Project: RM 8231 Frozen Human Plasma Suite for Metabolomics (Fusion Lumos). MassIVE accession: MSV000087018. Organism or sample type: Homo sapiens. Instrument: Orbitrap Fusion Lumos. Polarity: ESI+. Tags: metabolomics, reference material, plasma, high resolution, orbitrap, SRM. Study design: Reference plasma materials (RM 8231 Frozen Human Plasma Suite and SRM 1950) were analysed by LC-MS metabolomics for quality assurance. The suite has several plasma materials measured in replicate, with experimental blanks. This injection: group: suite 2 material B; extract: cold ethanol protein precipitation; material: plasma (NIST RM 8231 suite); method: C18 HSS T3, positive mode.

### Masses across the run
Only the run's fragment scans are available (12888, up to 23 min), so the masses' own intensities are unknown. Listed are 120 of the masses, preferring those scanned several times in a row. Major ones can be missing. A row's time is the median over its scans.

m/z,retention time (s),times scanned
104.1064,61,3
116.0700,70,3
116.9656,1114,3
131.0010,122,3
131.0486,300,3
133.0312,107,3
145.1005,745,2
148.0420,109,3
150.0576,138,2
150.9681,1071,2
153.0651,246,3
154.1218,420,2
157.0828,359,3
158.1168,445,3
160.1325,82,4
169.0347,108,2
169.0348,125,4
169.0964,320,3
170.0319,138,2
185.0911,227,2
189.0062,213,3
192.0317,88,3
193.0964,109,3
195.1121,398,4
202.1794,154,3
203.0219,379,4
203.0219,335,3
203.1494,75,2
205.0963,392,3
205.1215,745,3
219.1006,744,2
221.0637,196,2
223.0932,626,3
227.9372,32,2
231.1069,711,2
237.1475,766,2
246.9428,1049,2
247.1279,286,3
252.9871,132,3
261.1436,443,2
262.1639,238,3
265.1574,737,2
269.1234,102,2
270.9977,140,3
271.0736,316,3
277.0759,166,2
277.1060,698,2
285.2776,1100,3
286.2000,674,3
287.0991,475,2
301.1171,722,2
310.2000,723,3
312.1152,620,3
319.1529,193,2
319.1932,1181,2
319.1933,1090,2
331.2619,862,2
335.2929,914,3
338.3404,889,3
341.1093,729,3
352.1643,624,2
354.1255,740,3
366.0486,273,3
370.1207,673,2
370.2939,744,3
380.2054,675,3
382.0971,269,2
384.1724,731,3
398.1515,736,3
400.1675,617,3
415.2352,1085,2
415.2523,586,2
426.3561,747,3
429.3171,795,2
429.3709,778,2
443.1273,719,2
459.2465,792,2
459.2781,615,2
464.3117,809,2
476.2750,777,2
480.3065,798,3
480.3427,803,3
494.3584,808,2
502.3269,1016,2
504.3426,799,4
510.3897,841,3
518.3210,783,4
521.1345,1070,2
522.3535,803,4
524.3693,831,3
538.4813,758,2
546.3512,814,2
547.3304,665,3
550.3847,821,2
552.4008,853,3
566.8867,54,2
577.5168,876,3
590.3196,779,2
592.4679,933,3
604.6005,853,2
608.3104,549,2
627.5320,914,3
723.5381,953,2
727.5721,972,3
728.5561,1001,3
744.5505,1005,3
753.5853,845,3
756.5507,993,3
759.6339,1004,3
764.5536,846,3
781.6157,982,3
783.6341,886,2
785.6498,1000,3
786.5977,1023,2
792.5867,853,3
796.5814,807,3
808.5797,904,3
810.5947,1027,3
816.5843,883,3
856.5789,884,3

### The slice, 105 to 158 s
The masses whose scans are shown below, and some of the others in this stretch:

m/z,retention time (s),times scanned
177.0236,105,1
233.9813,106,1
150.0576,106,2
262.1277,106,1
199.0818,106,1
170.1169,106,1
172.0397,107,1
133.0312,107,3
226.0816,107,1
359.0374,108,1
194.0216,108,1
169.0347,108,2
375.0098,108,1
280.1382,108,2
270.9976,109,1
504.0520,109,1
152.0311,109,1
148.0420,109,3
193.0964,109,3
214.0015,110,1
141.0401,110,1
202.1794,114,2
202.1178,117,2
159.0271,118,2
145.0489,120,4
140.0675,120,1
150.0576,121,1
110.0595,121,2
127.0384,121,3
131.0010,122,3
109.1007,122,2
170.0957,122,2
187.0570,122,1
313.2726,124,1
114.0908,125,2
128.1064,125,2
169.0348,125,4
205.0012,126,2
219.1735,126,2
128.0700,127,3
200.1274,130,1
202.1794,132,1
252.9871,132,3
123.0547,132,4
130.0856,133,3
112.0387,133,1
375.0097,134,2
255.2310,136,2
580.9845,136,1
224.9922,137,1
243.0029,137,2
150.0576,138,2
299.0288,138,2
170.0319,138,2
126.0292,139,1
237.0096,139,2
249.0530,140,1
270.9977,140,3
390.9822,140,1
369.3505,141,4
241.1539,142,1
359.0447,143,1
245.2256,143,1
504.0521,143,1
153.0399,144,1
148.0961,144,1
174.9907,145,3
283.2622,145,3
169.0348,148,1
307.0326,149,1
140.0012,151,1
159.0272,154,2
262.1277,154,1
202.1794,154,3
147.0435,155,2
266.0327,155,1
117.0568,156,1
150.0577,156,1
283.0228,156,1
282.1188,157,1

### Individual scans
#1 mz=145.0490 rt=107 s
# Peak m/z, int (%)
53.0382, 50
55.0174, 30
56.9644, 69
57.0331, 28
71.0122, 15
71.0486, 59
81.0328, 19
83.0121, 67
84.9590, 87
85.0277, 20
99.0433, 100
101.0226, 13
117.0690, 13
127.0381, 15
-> The ion is C6H9O4+. Confidence 0.99.
Fragment ions:
  53.0382 C4H5+ loss of C2H4O4
  55.0174 C3H3O+ loss of C3H6O3
  57.0331 C3H5O+ loss of C3H4O3
  71.0122 C3H3O2+ loss of C3H6O2
  71.0486 C4H7O+ loss of C2H2O3
  81.0328 C5H5O+ loss of CH2O2 + H2O
  83.0121 C4H3O2+ loss of C2H6O2
  85.0277 C4H5O2+ loss of C2H4O2
  99.0433 C5H7O2+ loss of CH2O2
  101.0226 C4H5O3+ loss of C2H4O
  127.0381 C6H7O3+ loss of H2O

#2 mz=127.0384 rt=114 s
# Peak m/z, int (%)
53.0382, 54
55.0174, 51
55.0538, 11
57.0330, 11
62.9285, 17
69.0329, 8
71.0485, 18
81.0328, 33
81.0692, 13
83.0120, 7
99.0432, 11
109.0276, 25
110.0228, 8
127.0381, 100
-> The ion is C6H7O3+. Confidence 0.99.
Fragment ions:
  53.0382 C4H5+ loss of C2H2O3
  55.0174 C3H3O+ loss of C3H4O2
  55.0538 C4H7+ loss of C2O3
  57.0330 C3H5O+ loss of C3H2O2
  69.0329 C4H5O+ loss of C2H2O2
  71.0485 C4H7O+ loss of C2O2
  81.0328 C5H5O+ loss of CH2O2
  83.0120 C4H3O2+ loss of C2H4O
  99.0432 C5H7O2+ loss of CO
  109.0276 C6H5O2+ loss of H2O
  127.0381 C6H7O3+ (precursor)

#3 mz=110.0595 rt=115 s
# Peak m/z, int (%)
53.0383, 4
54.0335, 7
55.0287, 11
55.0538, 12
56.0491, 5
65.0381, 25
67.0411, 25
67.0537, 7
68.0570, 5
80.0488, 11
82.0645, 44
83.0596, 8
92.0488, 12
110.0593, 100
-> C6H8NO+; most likely C6H7NO as [M+H]+. No structure assigned. Confidence 0.75.
Fragment ions:
  53.0383 C4H5+ loss of C2H3NO
  54.0335 C3H4N+ loss of C3H4O
  55.0538 C4H7+ loss of C2HNO
  56.0491 C3H6N+ loss of C3H2O
  65.0381 C5H5+ loss of CH3NO
  67.0537 C5H7+ loss of HNCO
  80.0488 C5H6N+ loss of CH2O
  82.0645 C5H8N+ loss of CO
  92.0488 C6H6N+ loss of H2O
  110.0593 C6H8NO+ (precursor)

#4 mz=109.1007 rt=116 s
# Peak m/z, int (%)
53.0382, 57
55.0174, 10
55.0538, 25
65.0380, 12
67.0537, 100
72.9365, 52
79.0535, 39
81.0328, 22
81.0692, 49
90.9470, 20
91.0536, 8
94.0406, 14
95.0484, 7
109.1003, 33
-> The ion is C8H13+. May be an in-source fragment. Confidence 0.99.
Fragment ions:
  53.0382 C4H5+ loss of C4H8
  55.0538 C4H7+ loss of C4H6
  65.0380 C5H5+ loss of C3H8
  67.0537 C5H7+ loss of C3H6
  79.0535 C6H7+ loss of C2H6
  81.0692 C6H9+ loss of C2H4
  109.1003 C8H13+ (precursor)

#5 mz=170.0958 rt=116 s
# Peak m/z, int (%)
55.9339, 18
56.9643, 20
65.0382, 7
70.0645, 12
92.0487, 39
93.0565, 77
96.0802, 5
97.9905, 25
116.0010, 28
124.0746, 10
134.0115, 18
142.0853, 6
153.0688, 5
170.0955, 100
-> The ion is C12H12N+. Confidence 1.00.
Fragment ions:
  65.0382 C5H5+
  70.0645 C4H8N+
  92.0487 C6H6N+ loss of C6H6
  93.0565 C6H7N+•
  153.0688 C12H9+ loss of NH3
  170.0955 C12H12N+ (precursor)

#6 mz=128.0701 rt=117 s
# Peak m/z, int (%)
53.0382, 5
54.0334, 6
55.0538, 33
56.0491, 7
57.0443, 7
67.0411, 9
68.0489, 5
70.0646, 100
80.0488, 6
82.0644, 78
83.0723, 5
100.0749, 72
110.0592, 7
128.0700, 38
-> The ion is C6H10NO2+. Confidence 0.99.
Fragment ions:
  53.0382 C4H5+ loss of C2H5NO2
  54.0334 C3H4N+ loss of C3H6O2
  55.0538 C4H7+ loss of C2H3NO2
  56.0491 C3H6N+ loss of C3H4O2
  68.0489 C4H6N+ loss of C2H4O2
  70.0646 C4H8N+ loss of C2H2O2
  80.0488 C5H6N+ loss of CH4O2
  82.0644 C5H8N+ loss of CH2O2
  100.0749 C5H10NO+ loss of CO
  110.0592 C6H8NO+ loss of H2O
  128.0700 C6H10NO2+ (precursor)

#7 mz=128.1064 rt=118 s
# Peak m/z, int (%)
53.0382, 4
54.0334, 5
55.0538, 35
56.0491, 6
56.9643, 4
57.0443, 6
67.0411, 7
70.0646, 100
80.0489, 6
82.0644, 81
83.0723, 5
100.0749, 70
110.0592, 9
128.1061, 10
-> The ion is C7H14NO+. Confidence 0.92.
Fragment ions:
  53.0382 C4H5+ loss of C3H9NO
  54.0334 C3H4N+ loss of C4H10O
  55.0538 C4H7+ loss of C3H7NO
  56.0491 C3H6N+ loss of C4H8O
  70.0646 C4H8N+ loss of C3H6O
  80.0489 C5H6N+
  82.0644 C5H8N+ loss of C2H6O
  100.0749 C5H10NO+ loss of C2H4
  128.1061 C7H14NO+ (precursor)

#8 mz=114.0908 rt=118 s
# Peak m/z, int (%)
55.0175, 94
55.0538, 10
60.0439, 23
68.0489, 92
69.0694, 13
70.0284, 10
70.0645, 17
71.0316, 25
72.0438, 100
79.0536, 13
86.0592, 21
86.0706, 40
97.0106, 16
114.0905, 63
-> The ion is C6H12NO+. Confidence 1.00.
Candidates for C6H11NO [M+H]+, with the chance of each:
  Caprolactam, OC1=NCCCCC1 (0.32)
  2-imino-4-methylpentanal, CC(C)CC(=N)C=O (0.05)
  2-iminohexanal, CCCCC(=N)C=O (0.05)
  other (0.58)
Fragment ions:
  55.0175 C3H3O+ loss of C3H9N
  55.0538 C4H7+ loss of C2H5NO
  60.0439 C2H6NO+ loss of C4H6
  68.0489 C4H6N+ loss of C2H6O
  69.0694 C5H9+ loss of CH3NO
  70.0284 C3H4NO+ loss of C3H8
  70.0645 C4H8N+ loss of C2H4O
  72.0438 C3H6NO+ loss of C3H6
  79.0536 C6H7+ loss of H2O + NH3
  86.0592 C4H8NO+ loss of C2H4
  114.0905 C6H12NO+ (precursor)

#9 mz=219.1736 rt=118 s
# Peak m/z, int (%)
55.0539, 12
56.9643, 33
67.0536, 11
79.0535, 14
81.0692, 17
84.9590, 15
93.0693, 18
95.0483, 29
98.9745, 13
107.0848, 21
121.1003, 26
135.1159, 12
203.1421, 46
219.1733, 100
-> The ion is C15H23O+. Confidence 1.00.
Candidates for C15H24O2 [M+H-H2O]+, with the chance of each:
  3,5-Di-tert-butyl-4-hydroxybenzyl alcohol, CC(C)(C)c1cc(CO)cc(C(C)(C)C)c1O (0.28)
  other (0.72)
Fragment ions:
  55.0539 C4H7+
  67.0536 C5H7+
  79.0535 C6H7+
  81.0692 C6H9+
  93.0693 C7H9+
  95.0483 C6H7O+
  107.0848 C8H11+
  121.1003 C9H13+ loss of C6H10O
  135.1159 C10H15+ loss of C5H8O
  203.1421 C14H19O+ loss of CH4
  219.1733 C15H23O+ (precursor)

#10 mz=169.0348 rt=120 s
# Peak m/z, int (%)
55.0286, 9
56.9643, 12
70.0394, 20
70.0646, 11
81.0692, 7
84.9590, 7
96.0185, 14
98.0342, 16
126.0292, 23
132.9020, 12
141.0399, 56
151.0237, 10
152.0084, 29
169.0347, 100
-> C5H4N4O3, [M+H]+: Uric acid or an isomer (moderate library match). c1(=O)[nH]c(=O)c2[nH]c(=O)[nH]c2[nH]1. Belongs to Imidazopyrimidines.
Fragment ions:
  55.0286 C2H3N2+
  96.0185 C3H2N3O+ loss of C2H3NO2
  98.0342 C3H4N3O+ loss of C2HNO2
  126.0292 C4H4N3O2+ loss of HNCO
  141.0399 C4H5N4O2+ loss of CO
  151.0237 C5H3N4O2+ loss of H2O
  169.0347 C5H5N4O3+ (precursor)

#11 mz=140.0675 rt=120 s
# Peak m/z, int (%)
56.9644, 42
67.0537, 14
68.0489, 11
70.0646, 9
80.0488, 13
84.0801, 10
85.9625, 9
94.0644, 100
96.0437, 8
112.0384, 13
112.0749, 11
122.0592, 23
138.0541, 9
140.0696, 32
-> The ion is C7H10NO2+. Confidence 0.92.
Fragment ions:
  67.0537 C5H7+ loss of C2H3NO2
  68.0489 C4H6N+ loss of C3H4O2
  70.0646 C4H8N+ loss of C3H2O2
  80.0488 C5H6N+ loss of C2H4O2
  84.0801 C5H10N+ loss of C2O2
  94.0644 C6H8N+ loss of CH2O2
  96.0437 C5H6NO+ loss of C2H4O
  112.0384 C5H6NO2+ loss of C2H4
  112.0749 C6H10NO+ loss of CO
  122.0592 C7H8NO+ loss of H2O
  140.0696 C7H10NO2+ (precursor)

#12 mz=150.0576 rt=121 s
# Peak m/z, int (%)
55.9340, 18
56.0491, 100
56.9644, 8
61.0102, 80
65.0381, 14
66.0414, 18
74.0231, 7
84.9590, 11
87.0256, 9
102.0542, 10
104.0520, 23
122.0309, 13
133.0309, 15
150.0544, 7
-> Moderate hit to Methionine, CSCCC(N)C(=O)O; C5H11NO2S as [M+H]+. The formula is firmer than the structure. Compound class: Organic acids and derivatives / Carboxylic acids and derivatives.
Fragment ions:
  56.0491 C3H6N+ loss of C2H6O2S
  61.0102 C2H5S+ loss of C3H7NO2
  74.0231 C2H4NO2+ loss of C3H8S
  87.0256 C4H7S+ loss of CH5NO2
  102.0542 C4H8NO2+ loss of CH4S
  104.0520 C4H10NS+ loss of CH2O2
  133.0309 C5H9O2S+ loss of NH3

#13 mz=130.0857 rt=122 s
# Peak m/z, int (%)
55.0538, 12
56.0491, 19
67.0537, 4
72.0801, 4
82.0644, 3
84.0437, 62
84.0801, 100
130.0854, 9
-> The ion is C6H12NO2+. Confidence 1.00.
Fragment ions:
  55.0538 C4H7+ loss of C2H5NO2
  56.0491 C3H6N+ loss of C3H6O2
  67.0537 C5H7+ loss of CH5NO2
  84.0437 C4H6NO+ loss of C2H6O
  84.0801 C5H10N+ loss of CH2O2
  130.0854 C6H12NO2+ (precursor)

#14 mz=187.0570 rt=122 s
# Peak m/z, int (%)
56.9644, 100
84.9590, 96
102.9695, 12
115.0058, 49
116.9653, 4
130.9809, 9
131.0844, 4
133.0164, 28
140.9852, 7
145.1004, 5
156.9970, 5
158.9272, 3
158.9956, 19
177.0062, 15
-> Likely calcium adduct ion: CaC6H15N2S+. Confidence 0.51.

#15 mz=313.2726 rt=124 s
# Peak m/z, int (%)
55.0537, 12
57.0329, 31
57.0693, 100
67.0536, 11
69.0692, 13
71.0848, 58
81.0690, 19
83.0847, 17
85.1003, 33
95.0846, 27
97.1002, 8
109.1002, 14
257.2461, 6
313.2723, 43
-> The ion is C19H37O3+. Confidence 1.00. Class: Glycerolipids.
Fragment ions:
  55.0537 C4H7+
  57.0329 C3H5O+
  57.0693 C4H9+
  67.0536 C5H7+
  69.0692 C5H9+
  71.0848 C5H11+
  81.0690 C6H9+
  83.0847 C6H11+
  85.1003 C6H13+
  95.0846 C7H11+
  97.1002 C7H13+
  109.1002 C8H13+
  257.2461 C16H33O2+ loss of C3H4O
  313.2723 C19H37O3+ (precursor)

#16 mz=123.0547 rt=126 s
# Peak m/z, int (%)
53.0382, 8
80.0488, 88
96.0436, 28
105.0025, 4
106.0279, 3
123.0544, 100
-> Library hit: Nicotinamide; C6H6N2O; [M+H]+; NC(=O)c1cccnc1. Compound class: Pyridines and derivatives.
Fragment ions:
  53.0382 C4H5+ loss of C2H2N2O
  80.0488 C5H6N+ loss of HNCO
  96.0436 C5H6NO+ loss of HCN
  106.0279 C6H4NO+ loss of NH3
  123.0544 C6H7N2O+ (precursor)

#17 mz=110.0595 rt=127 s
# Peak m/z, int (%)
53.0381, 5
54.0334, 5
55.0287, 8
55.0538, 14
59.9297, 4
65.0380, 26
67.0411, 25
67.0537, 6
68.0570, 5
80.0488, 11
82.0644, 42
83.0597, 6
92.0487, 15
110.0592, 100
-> The ion is C6H8NO+. Confidence 1.00.
Fragment ions:
  53.0381 C4H5+ loss of C2H3NO
  54.0334 C3H4N+ loss of C3H4O
  55.0538 C4H7+ loss of C2HNO
  65.0380 C5H5+ loss of CH3NO
  67.0537 C5H7+ loss of HNCO
  80.0488 C5H6N+ loss of CH2O
  82.0644 C5H8N+ loss of CO
  92.0487 C6H6N+ loss of H2O
  110.0592 C6H8NO+ (precursor)

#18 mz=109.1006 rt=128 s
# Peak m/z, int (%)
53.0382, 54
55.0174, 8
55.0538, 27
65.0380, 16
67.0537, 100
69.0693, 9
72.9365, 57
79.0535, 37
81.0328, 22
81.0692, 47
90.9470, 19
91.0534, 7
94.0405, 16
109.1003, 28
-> The ion is C8H13+. May be an in-source fragment. Confidence 0.99.
Fragment ions:
  53.0382 C4H5+ loss of C4H8
  55.0538 C4H7+ loss of C4H6
  65.0380 C5H5+ loss of C3H8
  67.0537 C5H7+ loss of C3H6
  69.0693 C5H9+ loss of C3H4
  79.0535 C6H7+ loss of C2H6
  81.0692 C6H9+ loss of C2H4
  109.1003 C8H13+ (precursor)

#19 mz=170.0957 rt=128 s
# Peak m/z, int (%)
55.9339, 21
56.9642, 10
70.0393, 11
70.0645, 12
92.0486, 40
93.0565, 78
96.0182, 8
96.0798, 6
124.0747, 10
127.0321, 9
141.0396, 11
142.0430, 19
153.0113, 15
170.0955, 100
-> The ion is C12H12N+. Confidence 1.00. Class: Benzene and substituted derivatives.
Fragment ions:
  70.0645 C4H8N+
  92.0486 C6H6N+ loss of C6H6
  93.0565 C6H7N+•
  170.0955 C12H12N+ (precursor)

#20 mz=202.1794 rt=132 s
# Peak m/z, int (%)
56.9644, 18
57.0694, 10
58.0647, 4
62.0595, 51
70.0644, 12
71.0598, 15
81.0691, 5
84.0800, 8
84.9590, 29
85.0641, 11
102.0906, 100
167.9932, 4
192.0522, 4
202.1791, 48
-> Level 3: C11H23NO2 | [M+H]+ | 4-Hydroxy-1-(2-hydroxyethyl)-2,2,6,6-tetramethylpiperidine or isomer | CC1(C)CC(O)CC(C)(C)N1CCO.
Fragment ions:
  57.0694 C4H9+
  58.0647 C3H8N+
  62.0595 C2H8NO+
  81.0691 C6H9+
  84.0800 C5H10N+
  85.0641 C5H9O+
  102.0906 C5H12NO+
  202.1791 C11H24NO2+ (precursor)

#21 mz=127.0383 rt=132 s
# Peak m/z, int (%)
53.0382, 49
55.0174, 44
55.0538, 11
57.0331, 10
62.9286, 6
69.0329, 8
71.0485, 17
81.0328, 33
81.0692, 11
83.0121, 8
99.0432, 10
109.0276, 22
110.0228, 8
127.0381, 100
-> The ion is C6H7O3+. Confidence 0.99.
Fragment ions:
  53.0382 C4H5+ loss of C2H2O3
  55.0174 C3H3O+ loss of C3H4O2
  55.0538 C4H7+ loss of C2O3
  57.0331 C3H5O+ loss of C3H2O2
  69.0329 C4H5O+ loss of C2H2O2
  71.0485 C4H7O+ loss of C2O2
  81.0328 C5H5O+ loss of CH2O2
  83.0121 C4H3O2+ loss of C2H4O
  99.0432 C5H7O2+ loss of CO
  109.0276 C6H5O2+ loss of H2O
  127.0381 C6H7O3+ (precursor)

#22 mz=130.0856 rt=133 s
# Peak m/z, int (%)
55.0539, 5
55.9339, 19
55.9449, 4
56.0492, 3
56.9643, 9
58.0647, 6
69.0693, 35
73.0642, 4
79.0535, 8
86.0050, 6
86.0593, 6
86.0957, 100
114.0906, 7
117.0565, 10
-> The ion is C6H12NO2+. Confidence 0.94.
Fragment ions:
  55.0539 C4H7+ loss of C2H5NO2
  58.0647 C3H8N+ loss of C3H4O2
  69.0693 C5H9+ loss of CH3NO2
  86.0593 C4H8NO+ loss of C2H4O
  86.0957 C5H12N+ loss of CO2

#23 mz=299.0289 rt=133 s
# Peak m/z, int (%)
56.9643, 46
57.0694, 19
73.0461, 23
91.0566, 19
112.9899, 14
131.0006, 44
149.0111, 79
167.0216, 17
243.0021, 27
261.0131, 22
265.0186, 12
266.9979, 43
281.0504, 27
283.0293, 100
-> Small ions: 57.0694 C4H9+.

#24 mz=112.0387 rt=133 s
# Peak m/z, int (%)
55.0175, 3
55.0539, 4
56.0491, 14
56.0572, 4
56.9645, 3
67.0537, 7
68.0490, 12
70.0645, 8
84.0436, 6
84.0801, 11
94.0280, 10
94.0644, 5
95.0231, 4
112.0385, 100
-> C5H6NO2+; most likely C5H5NO2 as [M+H]+. No structure assigned.

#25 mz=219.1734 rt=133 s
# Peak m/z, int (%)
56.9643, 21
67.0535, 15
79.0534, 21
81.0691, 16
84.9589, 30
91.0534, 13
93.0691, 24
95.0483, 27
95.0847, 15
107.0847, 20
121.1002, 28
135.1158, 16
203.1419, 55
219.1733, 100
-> The ion is C15H23O+. Confidence 1.00.
Candidates for C15H24O2 [M+H-H2O]+, with the chance of each:
  3,5-Di-tert-butyl-4-hydroxybenzyl alcohol, CC(C)(C)c1cc(CO)cc(C(C)(C)C)c1O (0.28)
  other (0.72)
Fragment ions:
  67.0535 C5H7+
  79.0534 C6H7+
  81.0691 C6H9+
  91.0534 C7H7+
  93.0691 C7H9+
  95.0483 C6H7O+
  95.0847 C7H11+
  107.0847 C8H11+
  121.1002 C9H13+ loss of C6H10O
  135.1158 C10H15+ loss of C5H8O
  203.1419 C14H19O+ loss of CH4
  219.1733 C15H23O+ (precursor)

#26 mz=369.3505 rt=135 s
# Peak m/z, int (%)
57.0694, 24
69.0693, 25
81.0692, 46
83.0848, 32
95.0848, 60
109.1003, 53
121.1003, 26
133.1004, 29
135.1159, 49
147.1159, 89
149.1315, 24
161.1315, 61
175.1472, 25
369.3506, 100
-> The ion is C27H45+. Confidence 1.00. Class: Steroids and steroid derivatives.
Fragment ions:
  57.0694 C4H9+
  69.0693 C5H9+
  81.0692 C6H9+
  83.0848 C6H11+
  95.0848 C7H11+
  109.1003 C8H13+
  121.1003 C9H13+
  133.1004 C10H13+
  135.1159 C10H15+
  147.1159 C11H15+
  149.1315 C11H17+
  161.1315 C12H17+
  175.1472 C13H19+
  369.3506 C27H45+ (precursor)

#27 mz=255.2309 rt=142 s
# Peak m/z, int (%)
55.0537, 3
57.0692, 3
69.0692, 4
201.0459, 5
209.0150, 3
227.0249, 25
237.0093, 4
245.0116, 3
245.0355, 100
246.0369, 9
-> Best ion formula, uncertain: C16H31O2+. Another ion of the same compound would help confirm this. Some main peaks are unassigned, so the spectrum may be mixed.

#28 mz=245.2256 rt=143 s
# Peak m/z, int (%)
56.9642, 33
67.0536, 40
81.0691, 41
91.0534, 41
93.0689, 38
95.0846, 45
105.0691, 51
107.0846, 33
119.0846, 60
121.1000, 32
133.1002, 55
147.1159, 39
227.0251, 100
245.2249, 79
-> Small ions: 147.1159 C11H15+, 133.1002 C10H13+, 121.1000 C9H13+, 119.0846 C9H11+, 107.0846 C8H11+, 105.0691 C8H9+, 95.0846 C7H11+, 93.0689 C7H9+, 91.0534 C7H7+, 81.0691 C6H9+, 67.0536 C5H7+. Possible markers: 91.0534 (benzyl or tropylium).

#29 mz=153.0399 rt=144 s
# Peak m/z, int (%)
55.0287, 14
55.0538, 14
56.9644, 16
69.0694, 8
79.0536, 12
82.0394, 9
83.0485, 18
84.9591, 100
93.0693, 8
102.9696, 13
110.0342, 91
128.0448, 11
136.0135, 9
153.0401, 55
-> Best ion formula, uncertain: C5H5N4O2+. This spectrum alone may not be enough to confirm it.

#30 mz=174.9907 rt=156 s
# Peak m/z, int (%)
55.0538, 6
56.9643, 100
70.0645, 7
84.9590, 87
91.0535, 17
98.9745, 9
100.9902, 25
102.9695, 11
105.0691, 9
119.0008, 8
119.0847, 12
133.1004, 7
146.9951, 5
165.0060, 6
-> Likely calcium adduct ion: CaC4H7O5+. This scan alone may not settle the call. Confidence 0.91.

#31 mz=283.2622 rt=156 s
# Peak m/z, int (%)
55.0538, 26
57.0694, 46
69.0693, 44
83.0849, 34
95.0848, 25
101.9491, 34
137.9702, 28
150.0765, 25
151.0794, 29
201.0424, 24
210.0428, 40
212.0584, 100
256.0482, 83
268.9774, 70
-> C18H35O2+; most likely C18H34O2 as [M+H]+. No structure assigned. Some main peaks are unassigned, so the spectrum may be mixed.

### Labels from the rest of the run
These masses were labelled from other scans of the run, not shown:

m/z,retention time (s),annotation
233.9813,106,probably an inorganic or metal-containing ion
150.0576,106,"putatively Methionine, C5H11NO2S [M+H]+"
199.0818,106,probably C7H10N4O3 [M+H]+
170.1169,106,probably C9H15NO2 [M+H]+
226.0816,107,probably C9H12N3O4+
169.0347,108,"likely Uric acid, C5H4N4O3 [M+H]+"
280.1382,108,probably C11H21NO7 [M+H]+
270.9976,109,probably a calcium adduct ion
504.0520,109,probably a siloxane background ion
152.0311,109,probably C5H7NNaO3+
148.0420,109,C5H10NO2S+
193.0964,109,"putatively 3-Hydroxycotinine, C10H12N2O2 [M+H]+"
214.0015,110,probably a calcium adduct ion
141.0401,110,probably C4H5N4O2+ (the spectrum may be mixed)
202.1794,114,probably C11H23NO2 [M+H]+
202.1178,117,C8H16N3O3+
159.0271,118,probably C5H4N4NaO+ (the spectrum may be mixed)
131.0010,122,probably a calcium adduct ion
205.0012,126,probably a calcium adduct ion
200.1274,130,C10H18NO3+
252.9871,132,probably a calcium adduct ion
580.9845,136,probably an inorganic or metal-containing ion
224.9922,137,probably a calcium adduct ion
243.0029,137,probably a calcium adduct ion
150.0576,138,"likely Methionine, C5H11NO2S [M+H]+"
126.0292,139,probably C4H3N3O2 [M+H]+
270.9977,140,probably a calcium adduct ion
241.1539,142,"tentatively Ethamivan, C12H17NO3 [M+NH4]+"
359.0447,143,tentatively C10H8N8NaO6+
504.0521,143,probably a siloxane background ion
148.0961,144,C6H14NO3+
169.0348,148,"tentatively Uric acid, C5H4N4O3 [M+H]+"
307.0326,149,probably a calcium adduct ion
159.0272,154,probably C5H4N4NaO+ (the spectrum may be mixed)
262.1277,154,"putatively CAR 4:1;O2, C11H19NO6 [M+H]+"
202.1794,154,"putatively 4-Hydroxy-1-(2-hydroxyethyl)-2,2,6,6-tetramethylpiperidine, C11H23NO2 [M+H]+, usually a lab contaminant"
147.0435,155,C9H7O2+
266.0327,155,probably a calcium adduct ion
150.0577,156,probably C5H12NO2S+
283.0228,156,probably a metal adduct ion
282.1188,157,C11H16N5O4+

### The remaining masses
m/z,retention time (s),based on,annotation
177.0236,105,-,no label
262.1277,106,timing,probably [M+H-H2O]+ of the molecule that gives 280.1382 (C11H21NO7)
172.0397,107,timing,probably [M+Na]+ of the molecule that gives 150.0576 (putatively Methionine)
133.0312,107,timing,probably [M+H-NH3]+ of the molecule that gives 150.0576 (putatively Methionine)
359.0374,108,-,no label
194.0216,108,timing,probably [M+2Na-H]+ of the molecule that gives 150.0576 (putatively Methionine)
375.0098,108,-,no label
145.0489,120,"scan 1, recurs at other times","C6H9O4+ (perhaps background, or a peak's tail)"
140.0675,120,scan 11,C7H10NO2+
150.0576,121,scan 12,"tentatively Methionine or an isomer, C5H11NO2S [M+H]+"
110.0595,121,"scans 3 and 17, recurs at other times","probably C6H7NO [M+H]+ (perhaps background, or a peak's tail)"
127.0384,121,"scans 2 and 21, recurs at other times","C6H7O3+ (perhaps background, or a peak's tail)"
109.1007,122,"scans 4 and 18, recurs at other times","C8H13+ (perhaps background, or a peak's tail)"
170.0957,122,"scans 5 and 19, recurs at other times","C12H12N+ (perhaps background, or a peak's tail)"
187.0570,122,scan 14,probably a calcium adduct ion
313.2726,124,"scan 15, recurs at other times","C19H37O3+ (perhaps background, or a peak's tail)"
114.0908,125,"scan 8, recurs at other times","C6H12NO+ (perhaps background, or a peak's tail)"
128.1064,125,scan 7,C7H14NO+
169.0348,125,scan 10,"tentatively Uric acid or an isomer, C5H4N4O3 [M+H]+"
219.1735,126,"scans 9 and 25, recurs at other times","C15H23O+ (perhaps background, or a peak's tail)"
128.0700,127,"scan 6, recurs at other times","C6H10NO2+ (perhaps background, or a peak's tail)"
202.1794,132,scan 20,"tentatively 4-Hydroxy-1-(2-hydroxyethyl)-2,2,6,6-tetramethylpiperidine or an isomer, C11H23NO2 [M+H]+, usually a lab contaminant"
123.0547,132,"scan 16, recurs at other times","putatively Nicotinamide, C6H6N2O [M+H]+ (perhaps background, or a peak's tail)"
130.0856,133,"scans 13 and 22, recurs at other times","C6H12NO2+ (perhaps background, or a peak's tail)"
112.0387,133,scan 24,probably C5H5NO2 [M+H]+
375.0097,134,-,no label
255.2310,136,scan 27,tentatively C16H31O2+ (the spectrum may be mixed)
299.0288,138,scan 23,no label
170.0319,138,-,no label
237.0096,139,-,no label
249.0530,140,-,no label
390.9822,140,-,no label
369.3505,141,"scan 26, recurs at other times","C27H45+ (perhaps background, or a peak's tail)"
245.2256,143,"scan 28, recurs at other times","no label (perhaps background, or a peak's tail)"
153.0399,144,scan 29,tentatively C5H5N4O2+
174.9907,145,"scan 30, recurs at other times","probably a calcium adduct ion (perhaps background, or a peak's tail)"
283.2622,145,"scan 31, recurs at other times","probably C18H34O2 [M+H]+ (the spectrum may be mixed) (perhaps background, or a peak's tail)"
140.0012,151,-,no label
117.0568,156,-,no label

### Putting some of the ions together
- At 106 s, 4 masses probably come from one molecule, putatively Methionine (C5H11NO2S): 150.0576 [M+H]+, 172.0397 [M+Na]+, 194.0216 [M+2Na-H]+ and 133.0312 [M+H-NH3]+.
- At 108 s, 2 masses probably come from one molecule, C11H21NO7: 280.1382 [M+H]+ and 262.1277 [M+H-H2O]+.